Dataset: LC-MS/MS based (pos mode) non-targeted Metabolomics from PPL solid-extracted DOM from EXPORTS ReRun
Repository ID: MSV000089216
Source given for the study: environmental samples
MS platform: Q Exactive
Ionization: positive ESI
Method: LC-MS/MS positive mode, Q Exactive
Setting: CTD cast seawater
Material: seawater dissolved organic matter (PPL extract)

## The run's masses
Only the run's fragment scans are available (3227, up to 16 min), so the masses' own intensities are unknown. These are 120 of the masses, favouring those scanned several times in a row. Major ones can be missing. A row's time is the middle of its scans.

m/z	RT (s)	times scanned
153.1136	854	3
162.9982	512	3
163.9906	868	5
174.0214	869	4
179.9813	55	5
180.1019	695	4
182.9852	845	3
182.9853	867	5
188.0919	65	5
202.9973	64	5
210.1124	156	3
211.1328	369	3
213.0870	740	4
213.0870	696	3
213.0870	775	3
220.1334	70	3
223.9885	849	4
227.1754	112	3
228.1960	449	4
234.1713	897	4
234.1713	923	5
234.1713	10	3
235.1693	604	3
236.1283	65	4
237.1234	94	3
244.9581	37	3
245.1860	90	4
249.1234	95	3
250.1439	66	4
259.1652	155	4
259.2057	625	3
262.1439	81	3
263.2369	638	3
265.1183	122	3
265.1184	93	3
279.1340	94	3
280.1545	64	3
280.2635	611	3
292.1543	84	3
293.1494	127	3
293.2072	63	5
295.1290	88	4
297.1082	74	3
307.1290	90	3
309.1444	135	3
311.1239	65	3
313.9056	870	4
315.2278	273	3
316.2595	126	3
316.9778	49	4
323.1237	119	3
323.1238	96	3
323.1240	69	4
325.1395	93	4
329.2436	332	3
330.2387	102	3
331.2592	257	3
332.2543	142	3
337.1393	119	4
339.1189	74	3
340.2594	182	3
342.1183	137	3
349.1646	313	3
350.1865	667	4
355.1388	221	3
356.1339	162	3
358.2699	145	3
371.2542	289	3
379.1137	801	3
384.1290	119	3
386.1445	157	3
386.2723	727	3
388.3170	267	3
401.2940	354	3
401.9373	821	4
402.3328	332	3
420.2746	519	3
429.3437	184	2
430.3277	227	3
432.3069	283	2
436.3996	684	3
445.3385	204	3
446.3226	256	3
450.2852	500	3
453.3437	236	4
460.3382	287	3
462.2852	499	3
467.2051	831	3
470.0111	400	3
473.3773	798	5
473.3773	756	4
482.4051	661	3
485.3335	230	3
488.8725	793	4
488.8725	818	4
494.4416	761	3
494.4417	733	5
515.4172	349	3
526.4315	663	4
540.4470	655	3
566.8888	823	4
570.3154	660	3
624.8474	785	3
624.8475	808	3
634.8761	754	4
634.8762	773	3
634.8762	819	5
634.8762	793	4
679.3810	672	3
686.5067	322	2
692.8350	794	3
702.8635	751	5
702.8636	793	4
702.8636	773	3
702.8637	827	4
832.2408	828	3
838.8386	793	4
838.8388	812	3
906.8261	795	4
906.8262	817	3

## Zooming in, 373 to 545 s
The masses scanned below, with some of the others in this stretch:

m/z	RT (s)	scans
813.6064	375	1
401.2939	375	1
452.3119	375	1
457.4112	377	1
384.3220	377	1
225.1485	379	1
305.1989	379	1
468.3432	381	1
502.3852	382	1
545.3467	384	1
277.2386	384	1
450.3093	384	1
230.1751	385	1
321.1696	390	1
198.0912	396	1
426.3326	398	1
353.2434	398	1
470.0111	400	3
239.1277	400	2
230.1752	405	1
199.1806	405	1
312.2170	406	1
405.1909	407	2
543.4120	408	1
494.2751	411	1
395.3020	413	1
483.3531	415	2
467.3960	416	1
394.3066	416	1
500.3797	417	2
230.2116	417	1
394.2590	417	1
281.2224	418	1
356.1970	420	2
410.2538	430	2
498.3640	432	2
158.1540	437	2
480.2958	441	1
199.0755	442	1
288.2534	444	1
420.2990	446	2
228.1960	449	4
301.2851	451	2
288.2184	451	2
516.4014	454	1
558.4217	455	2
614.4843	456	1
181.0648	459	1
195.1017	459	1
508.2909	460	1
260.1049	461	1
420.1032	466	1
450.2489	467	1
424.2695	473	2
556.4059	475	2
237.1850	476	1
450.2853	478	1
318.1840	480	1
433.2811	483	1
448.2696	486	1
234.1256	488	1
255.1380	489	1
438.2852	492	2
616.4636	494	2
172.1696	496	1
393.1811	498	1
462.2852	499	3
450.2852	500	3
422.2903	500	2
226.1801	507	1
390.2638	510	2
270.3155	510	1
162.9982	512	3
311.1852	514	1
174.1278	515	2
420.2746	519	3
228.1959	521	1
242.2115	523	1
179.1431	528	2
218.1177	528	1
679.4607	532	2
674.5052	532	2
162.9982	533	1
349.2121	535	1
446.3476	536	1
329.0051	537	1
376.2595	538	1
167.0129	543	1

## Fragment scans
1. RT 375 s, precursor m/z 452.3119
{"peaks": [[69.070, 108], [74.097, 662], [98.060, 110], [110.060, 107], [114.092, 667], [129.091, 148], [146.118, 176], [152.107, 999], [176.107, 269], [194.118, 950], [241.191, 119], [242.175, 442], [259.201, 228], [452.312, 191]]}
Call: Ion formula C24H42N3O5+; adduct and structure open. Estimated probability 0.99.

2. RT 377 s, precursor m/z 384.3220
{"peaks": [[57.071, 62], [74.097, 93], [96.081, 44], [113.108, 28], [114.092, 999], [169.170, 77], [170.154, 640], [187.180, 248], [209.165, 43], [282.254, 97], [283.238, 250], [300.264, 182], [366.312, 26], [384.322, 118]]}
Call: C21H42N3O3+; most likely C21H41N3O3 as [M+H]+. No structure assigned. Estimated probability 0.99. Likely class: Fatty Acyls.

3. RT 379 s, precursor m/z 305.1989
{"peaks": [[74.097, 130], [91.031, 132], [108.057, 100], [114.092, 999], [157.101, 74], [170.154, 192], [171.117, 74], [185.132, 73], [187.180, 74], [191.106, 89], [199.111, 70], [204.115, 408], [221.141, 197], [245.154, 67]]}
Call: Fragments with one fitting formula: 157.101 C12H13+, 114.092 C6H12NO+, 74.097 C4H12N+. Formula: undetermined. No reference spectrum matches.

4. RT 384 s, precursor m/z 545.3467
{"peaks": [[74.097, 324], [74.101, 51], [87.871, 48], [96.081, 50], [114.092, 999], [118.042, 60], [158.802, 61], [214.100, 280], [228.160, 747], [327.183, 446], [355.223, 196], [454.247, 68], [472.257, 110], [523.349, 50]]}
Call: Fragments with one fitting formula: 114.092 C6H12NO+, 96.081 C6H10N+. Formula: undetermined. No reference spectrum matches.

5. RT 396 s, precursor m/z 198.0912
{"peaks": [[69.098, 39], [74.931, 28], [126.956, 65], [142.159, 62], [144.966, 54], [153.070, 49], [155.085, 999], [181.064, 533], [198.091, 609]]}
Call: Neutral losses: NH3 to 181.064, HNCO to 155.085. Tentative composition C13H12NO+. This ion alone may not settle the call. Estimated probability 0.83.

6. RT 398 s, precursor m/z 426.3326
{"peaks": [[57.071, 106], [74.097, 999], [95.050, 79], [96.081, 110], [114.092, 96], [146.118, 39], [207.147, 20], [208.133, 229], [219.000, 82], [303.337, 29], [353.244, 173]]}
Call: Candidate ion formulas, none certain: C23H44N3O4+, score 0.67. Top candidate: [M+H]+ of C23H43N3O4. Assuming C23H44N3O4+: peaks explained: 353.244 C19H33N2O4+, 208.133 C12H18NO2+, 96.081 C6H10N+, 74.097 C4H12N+. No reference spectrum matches.

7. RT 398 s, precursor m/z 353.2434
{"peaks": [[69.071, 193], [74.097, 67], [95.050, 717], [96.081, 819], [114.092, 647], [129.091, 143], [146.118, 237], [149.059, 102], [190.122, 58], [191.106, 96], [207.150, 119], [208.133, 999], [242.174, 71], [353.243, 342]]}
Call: Assigned ions: 208.133 C12H18NO2+, 114.092 C6H12NO+, 96.081 C6H10N+, 95.050 C6H7O+. C19H33N2O4+; most likely C19H32N2O4 as [M+H]+. No structure assigned. Estimated probability 0.84.

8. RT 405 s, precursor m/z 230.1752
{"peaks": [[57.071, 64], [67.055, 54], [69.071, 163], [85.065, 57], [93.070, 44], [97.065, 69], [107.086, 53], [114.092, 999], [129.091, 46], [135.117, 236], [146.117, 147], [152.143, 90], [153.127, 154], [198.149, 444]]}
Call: Neutral losses: CH4O to 198.149. C12H24NO3+; most likely C12H23NO3 as [M+H]+. No structure assigned. Estimated probability 0.87.

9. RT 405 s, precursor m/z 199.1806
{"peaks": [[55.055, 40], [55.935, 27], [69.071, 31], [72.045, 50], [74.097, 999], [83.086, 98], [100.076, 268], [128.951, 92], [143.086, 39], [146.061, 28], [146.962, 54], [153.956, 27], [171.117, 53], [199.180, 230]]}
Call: C11H23N2O+; most likely C11H22N2O as [M+H]+. No structure assigned. This scan alone may not settle the call. Estimated probability 0.91.
Possible structures for C11H22N2O [M+H]+ (probability): 3-cyclohexyl-1,1-diethylurea, CCN(CC)C(=O)NC1CCCCC1, p=0.41; not listed, p=0.59

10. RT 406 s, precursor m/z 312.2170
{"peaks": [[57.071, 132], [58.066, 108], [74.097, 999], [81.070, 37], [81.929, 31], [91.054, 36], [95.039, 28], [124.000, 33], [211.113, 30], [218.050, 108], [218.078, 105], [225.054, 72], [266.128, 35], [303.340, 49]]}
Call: Ion formula C17H30NO4+; adduct and structure open. This scan alone may not settle the call. Estimated probability 0.98.
Possible structures for C17H26O4 [M+NH4]+ (probability): Embelin, CCCCCCCCCCCC1=C(O)C(=O)C=C(O)C1=O, p=0.29; not listed, p=0.71

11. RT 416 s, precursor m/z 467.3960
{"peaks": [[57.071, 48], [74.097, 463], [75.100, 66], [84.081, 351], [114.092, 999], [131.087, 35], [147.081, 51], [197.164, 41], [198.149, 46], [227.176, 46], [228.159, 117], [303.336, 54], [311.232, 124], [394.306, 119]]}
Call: Fragments with one fitting formula: 114.092 C6H12NO+, 84.081 C5H10N+, 74.097 C4H12N+. Possible markers: 84.081 (lysine or pipecolate immonium). Candidate ion formulas, none certain: C26H51N4O3+, score 0.26. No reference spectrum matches.

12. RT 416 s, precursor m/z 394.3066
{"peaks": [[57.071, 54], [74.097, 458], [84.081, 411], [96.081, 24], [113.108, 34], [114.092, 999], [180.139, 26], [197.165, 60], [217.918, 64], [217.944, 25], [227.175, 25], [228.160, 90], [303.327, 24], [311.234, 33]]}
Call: Fragments with one fitting formula: 114.092 C6H12NO+, 84.081 C5H10N+, 74.097 C4H12N+. Possible markers: 84.081 (lysine or pipecolate immonium). Candidate ion formulas, none certain: C22H40N3O3+, score 0.72. Top candidate: [M+H]+ of C22H39N3O3. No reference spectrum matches.

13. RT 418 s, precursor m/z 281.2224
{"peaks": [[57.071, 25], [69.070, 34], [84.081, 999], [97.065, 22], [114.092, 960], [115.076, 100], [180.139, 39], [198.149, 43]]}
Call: Tentative composition C16H29N2O2+. Estimated probability 0.77.

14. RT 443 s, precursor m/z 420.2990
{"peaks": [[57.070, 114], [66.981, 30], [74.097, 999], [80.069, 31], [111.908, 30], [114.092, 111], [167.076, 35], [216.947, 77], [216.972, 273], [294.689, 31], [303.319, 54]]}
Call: Fragments with one fitting formula: 114.092 C6H12NO+, 74.097 C4H12N+, 57.070 C4H9+. Formula: undetermined. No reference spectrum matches.

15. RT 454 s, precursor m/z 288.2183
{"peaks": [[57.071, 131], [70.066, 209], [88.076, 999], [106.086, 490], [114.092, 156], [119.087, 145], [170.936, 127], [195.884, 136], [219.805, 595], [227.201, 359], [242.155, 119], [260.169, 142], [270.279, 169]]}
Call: Tentative composition C15H30NO4+. Estimated probability 0.57.

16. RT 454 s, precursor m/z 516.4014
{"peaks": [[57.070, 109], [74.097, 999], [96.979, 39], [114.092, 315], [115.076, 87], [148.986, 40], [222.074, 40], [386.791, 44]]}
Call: Fragments with one fitting formula: 115.076 C6H11O2+, 114.092 C6H12NO+, 74.097 C4H12N+, 57.070 C4H9+. Formula: undetermined. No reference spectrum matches.

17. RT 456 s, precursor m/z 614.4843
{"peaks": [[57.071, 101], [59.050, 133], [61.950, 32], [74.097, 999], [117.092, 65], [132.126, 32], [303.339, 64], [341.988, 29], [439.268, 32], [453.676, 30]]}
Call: Fragments with one fitting formula: 117.092 C6H13O2+, 74.097 C4H12N+. Formula: undetermined. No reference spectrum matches.

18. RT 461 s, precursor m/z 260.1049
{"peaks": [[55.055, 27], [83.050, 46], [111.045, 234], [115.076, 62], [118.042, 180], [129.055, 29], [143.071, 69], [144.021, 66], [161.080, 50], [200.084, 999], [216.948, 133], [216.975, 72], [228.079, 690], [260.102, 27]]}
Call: Neutral losses: CH4O to 228.079, C2H4O2 to 200.084. Fragments with one fitting formula: 143.071 C7H11O3+, 115.076 C6H11O2+, 111.045 C6H7O2+. Candidate ion formulas, none certain: C11H19NO4P+, score 0.39; C12H19ClNO3+, score 0.11. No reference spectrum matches.

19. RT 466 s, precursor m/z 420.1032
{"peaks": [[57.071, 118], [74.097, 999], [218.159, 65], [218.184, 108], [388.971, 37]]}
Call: Fragments with one fitting formula: 74.097 C4H12N+. Candidate ion formulas, none certain: C24H20Cl2N3+, score 0.14. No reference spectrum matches.

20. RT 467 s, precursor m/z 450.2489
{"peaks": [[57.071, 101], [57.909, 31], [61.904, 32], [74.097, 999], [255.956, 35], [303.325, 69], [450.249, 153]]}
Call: Fragments with one fitting formula: 74.097 C4H12N+, 57.071 C4H9+. Candidate ion formulas, none certain: C24H36NO7+, score 0.59. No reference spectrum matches.

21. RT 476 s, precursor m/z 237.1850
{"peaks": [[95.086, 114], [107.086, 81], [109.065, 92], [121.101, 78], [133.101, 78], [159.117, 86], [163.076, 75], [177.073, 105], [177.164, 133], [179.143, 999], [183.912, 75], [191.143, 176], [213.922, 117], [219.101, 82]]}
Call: Neutral losses: C2H6O to 191.143, C2H4O2 to 177.164. C15H25O2+; most likely C15H24O2 as [M+H]+. No structure assigned. Estimated probability 0.83.

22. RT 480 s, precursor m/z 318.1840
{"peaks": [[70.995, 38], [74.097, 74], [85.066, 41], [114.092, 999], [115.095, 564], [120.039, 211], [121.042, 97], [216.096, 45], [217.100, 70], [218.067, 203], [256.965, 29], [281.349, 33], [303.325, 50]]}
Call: Fragments with one fitting formula: 114.092 C6H12NO+, 74.097 C4H12N+. Formula: undetermined. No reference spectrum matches.

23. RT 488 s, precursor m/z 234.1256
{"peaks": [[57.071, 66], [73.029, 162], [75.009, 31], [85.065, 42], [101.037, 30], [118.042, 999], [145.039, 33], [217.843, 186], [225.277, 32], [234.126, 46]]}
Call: Fragments with one fitting formula: 73.029 C3H5O2+, 57.071 C4H9+. Candidate ion formulas, none certain: C11H21ClNO2+, score 0.12. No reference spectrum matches.

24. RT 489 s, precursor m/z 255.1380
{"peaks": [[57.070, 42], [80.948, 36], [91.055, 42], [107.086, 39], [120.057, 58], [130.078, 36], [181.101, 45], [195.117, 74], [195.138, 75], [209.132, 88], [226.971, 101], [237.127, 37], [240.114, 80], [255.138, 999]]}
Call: Neutral losses: H2O to 237.127, CH2O2 to 209.132, C2H4O2 to 195.117. Ion formula C17H19O2+; adduct and structure open. Estimated probability 0.99.

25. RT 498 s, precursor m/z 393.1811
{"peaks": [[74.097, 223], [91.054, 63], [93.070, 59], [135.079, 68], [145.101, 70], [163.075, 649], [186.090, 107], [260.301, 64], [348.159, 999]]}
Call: Fragments with one fitting formula: 93.070 C7H9+, 91.054 C7H7+, 74.097 C4H12N+. Formula: undetermined. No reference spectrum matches.

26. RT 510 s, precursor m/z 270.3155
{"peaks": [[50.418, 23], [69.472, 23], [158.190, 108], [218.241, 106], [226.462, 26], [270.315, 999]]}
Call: Ion formula C18H40N+; adduct and structure open. This scan alone may not settle the call.

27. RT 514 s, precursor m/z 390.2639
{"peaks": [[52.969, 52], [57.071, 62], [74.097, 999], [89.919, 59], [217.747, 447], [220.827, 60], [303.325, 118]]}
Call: Tentative composition C23H36NO4+. This scan alone may not settle the call. Estimated probability 0.89.

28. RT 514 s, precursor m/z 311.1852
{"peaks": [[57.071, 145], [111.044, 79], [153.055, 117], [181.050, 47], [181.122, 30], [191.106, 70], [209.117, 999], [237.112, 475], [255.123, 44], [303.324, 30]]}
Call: C17H27O5+; most likely C17H26O5 as [M+H]+. No structure assigned. Estimated probability 0.82.

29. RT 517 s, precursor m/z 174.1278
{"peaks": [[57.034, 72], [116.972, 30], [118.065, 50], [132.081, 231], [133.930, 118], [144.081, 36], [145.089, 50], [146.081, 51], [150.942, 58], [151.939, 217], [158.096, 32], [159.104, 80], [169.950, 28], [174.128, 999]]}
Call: Neutral losses: C3H6 to 132.081, C4H8 to 118.065. Assigned ions: 158.096 C11H12N+, 144.081 C10H10N+, 132.081 C9H10N+, 118.065 C8H8N+. Likely 2,2,4-Trimethyl-1,2-dihydroquinoline, CC1=CC(C)(C)Nc2ccccc21 (C12H15N, [M+H]+).

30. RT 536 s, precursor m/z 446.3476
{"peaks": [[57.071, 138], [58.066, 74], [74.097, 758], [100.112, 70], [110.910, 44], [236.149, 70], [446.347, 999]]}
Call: Peaks explained: 100.112 C6H14N+, 74.097 C4H12N+, 58.066 C3H8N+, 57.071 C4H9+. Tentative composition C24H48NO6+. Estimated probability 0.85.

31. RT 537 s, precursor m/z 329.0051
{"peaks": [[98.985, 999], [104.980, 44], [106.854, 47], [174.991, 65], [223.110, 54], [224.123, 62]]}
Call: Reads as inorganic or metal-containing ion. Estimated probability 0.65.

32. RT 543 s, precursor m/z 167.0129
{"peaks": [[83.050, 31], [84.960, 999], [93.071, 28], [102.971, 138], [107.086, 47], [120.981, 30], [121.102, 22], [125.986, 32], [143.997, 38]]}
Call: Reads as calcium adduct ion (CaC5H7N2O2+). Estimated probability 0.54.

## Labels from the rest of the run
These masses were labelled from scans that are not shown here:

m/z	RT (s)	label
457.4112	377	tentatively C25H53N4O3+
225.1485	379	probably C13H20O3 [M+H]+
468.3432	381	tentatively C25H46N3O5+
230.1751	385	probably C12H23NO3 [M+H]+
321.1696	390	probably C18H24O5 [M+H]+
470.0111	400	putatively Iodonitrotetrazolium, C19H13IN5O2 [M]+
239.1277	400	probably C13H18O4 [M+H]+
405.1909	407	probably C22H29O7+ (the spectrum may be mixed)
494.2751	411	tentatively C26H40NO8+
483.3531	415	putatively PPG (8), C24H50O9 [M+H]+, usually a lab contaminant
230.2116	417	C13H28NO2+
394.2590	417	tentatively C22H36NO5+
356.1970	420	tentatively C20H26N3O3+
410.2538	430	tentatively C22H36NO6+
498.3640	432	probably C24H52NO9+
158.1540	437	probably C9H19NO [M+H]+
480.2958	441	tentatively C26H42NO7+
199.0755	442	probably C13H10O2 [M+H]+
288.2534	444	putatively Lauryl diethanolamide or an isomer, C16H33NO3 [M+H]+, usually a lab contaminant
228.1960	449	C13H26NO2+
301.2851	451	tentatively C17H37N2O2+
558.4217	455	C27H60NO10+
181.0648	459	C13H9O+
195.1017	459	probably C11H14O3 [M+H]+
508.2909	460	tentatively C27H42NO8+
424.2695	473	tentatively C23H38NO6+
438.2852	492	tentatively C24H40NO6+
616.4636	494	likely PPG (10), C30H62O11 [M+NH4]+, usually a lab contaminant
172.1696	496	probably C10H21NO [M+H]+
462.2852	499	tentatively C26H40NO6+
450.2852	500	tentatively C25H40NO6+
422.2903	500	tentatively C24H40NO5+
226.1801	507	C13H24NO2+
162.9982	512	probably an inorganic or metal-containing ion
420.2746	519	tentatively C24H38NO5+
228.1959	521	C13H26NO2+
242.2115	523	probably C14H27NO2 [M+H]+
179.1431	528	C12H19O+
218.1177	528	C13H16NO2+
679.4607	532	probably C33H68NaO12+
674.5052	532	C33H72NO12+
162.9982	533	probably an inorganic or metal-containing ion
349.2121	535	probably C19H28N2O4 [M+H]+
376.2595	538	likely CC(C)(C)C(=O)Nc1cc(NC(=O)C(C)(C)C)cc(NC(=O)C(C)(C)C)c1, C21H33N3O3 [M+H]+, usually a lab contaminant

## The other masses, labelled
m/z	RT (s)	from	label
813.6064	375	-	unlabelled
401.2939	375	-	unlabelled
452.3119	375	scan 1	C24H42N3O5+
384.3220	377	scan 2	probably C21H41N3O3 [M+H]+
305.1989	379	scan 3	unlabelled
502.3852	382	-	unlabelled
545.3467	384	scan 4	unlabelled
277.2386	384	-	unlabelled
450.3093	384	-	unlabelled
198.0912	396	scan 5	tentatively C13H12NO+
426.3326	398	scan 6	unlabelled
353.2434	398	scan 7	probably C19H32N2O4 [M+H]+
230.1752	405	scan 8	probably C12H23NO3 [M+H]+
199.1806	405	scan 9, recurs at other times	probably C11H22N2O [M+H]+ (perhaps background, or a peak's tail)
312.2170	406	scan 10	probably C17H30NO4+
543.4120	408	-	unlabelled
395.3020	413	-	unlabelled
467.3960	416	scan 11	unlabelled
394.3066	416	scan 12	unlabelled
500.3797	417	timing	probably [M+NH4]+ of the molecule that gives 483.3531 (putatively PPG (8)), usually a lab contaminant
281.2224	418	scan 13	tentatively C16H29N2O2+
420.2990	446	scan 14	unlabelled
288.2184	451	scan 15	tentatively C15H30NO4+
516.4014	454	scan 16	unlabelled
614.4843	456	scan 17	unlabelled
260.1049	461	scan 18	unlabelled
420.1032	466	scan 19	unlabelled
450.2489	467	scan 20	unlabelled
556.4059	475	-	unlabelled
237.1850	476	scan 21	probably C15H24O2 [M+H]+
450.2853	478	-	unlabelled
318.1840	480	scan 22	unlabelled
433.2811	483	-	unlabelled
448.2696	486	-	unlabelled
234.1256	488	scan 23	unlabelled
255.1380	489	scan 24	C17H19O2+
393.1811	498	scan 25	unlabelled
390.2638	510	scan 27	tentatively C23H36NO4+
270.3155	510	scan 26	probably C18H40N+
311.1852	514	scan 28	probably C17H26O5 [M+H]+
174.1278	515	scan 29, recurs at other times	likely 2,2,4-Trimethyl-1,2-dihydroquinoline, C12H15N [M+H]+, usually a lab contaminant (perhaps background, or a peak's tail)
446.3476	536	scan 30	tentatively C24H48NO6+
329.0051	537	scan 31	probably an inorganic or metal-containing ion
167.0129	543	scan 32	probably a calcium adduct ion

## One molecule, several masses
- At 415 s, 2 masses probably come from one molecule, putatively PPG (8) (C24H50O9), usually a lab contaminant: 483.3531 [M+H]+ and 500.3797 [M+NH4]+.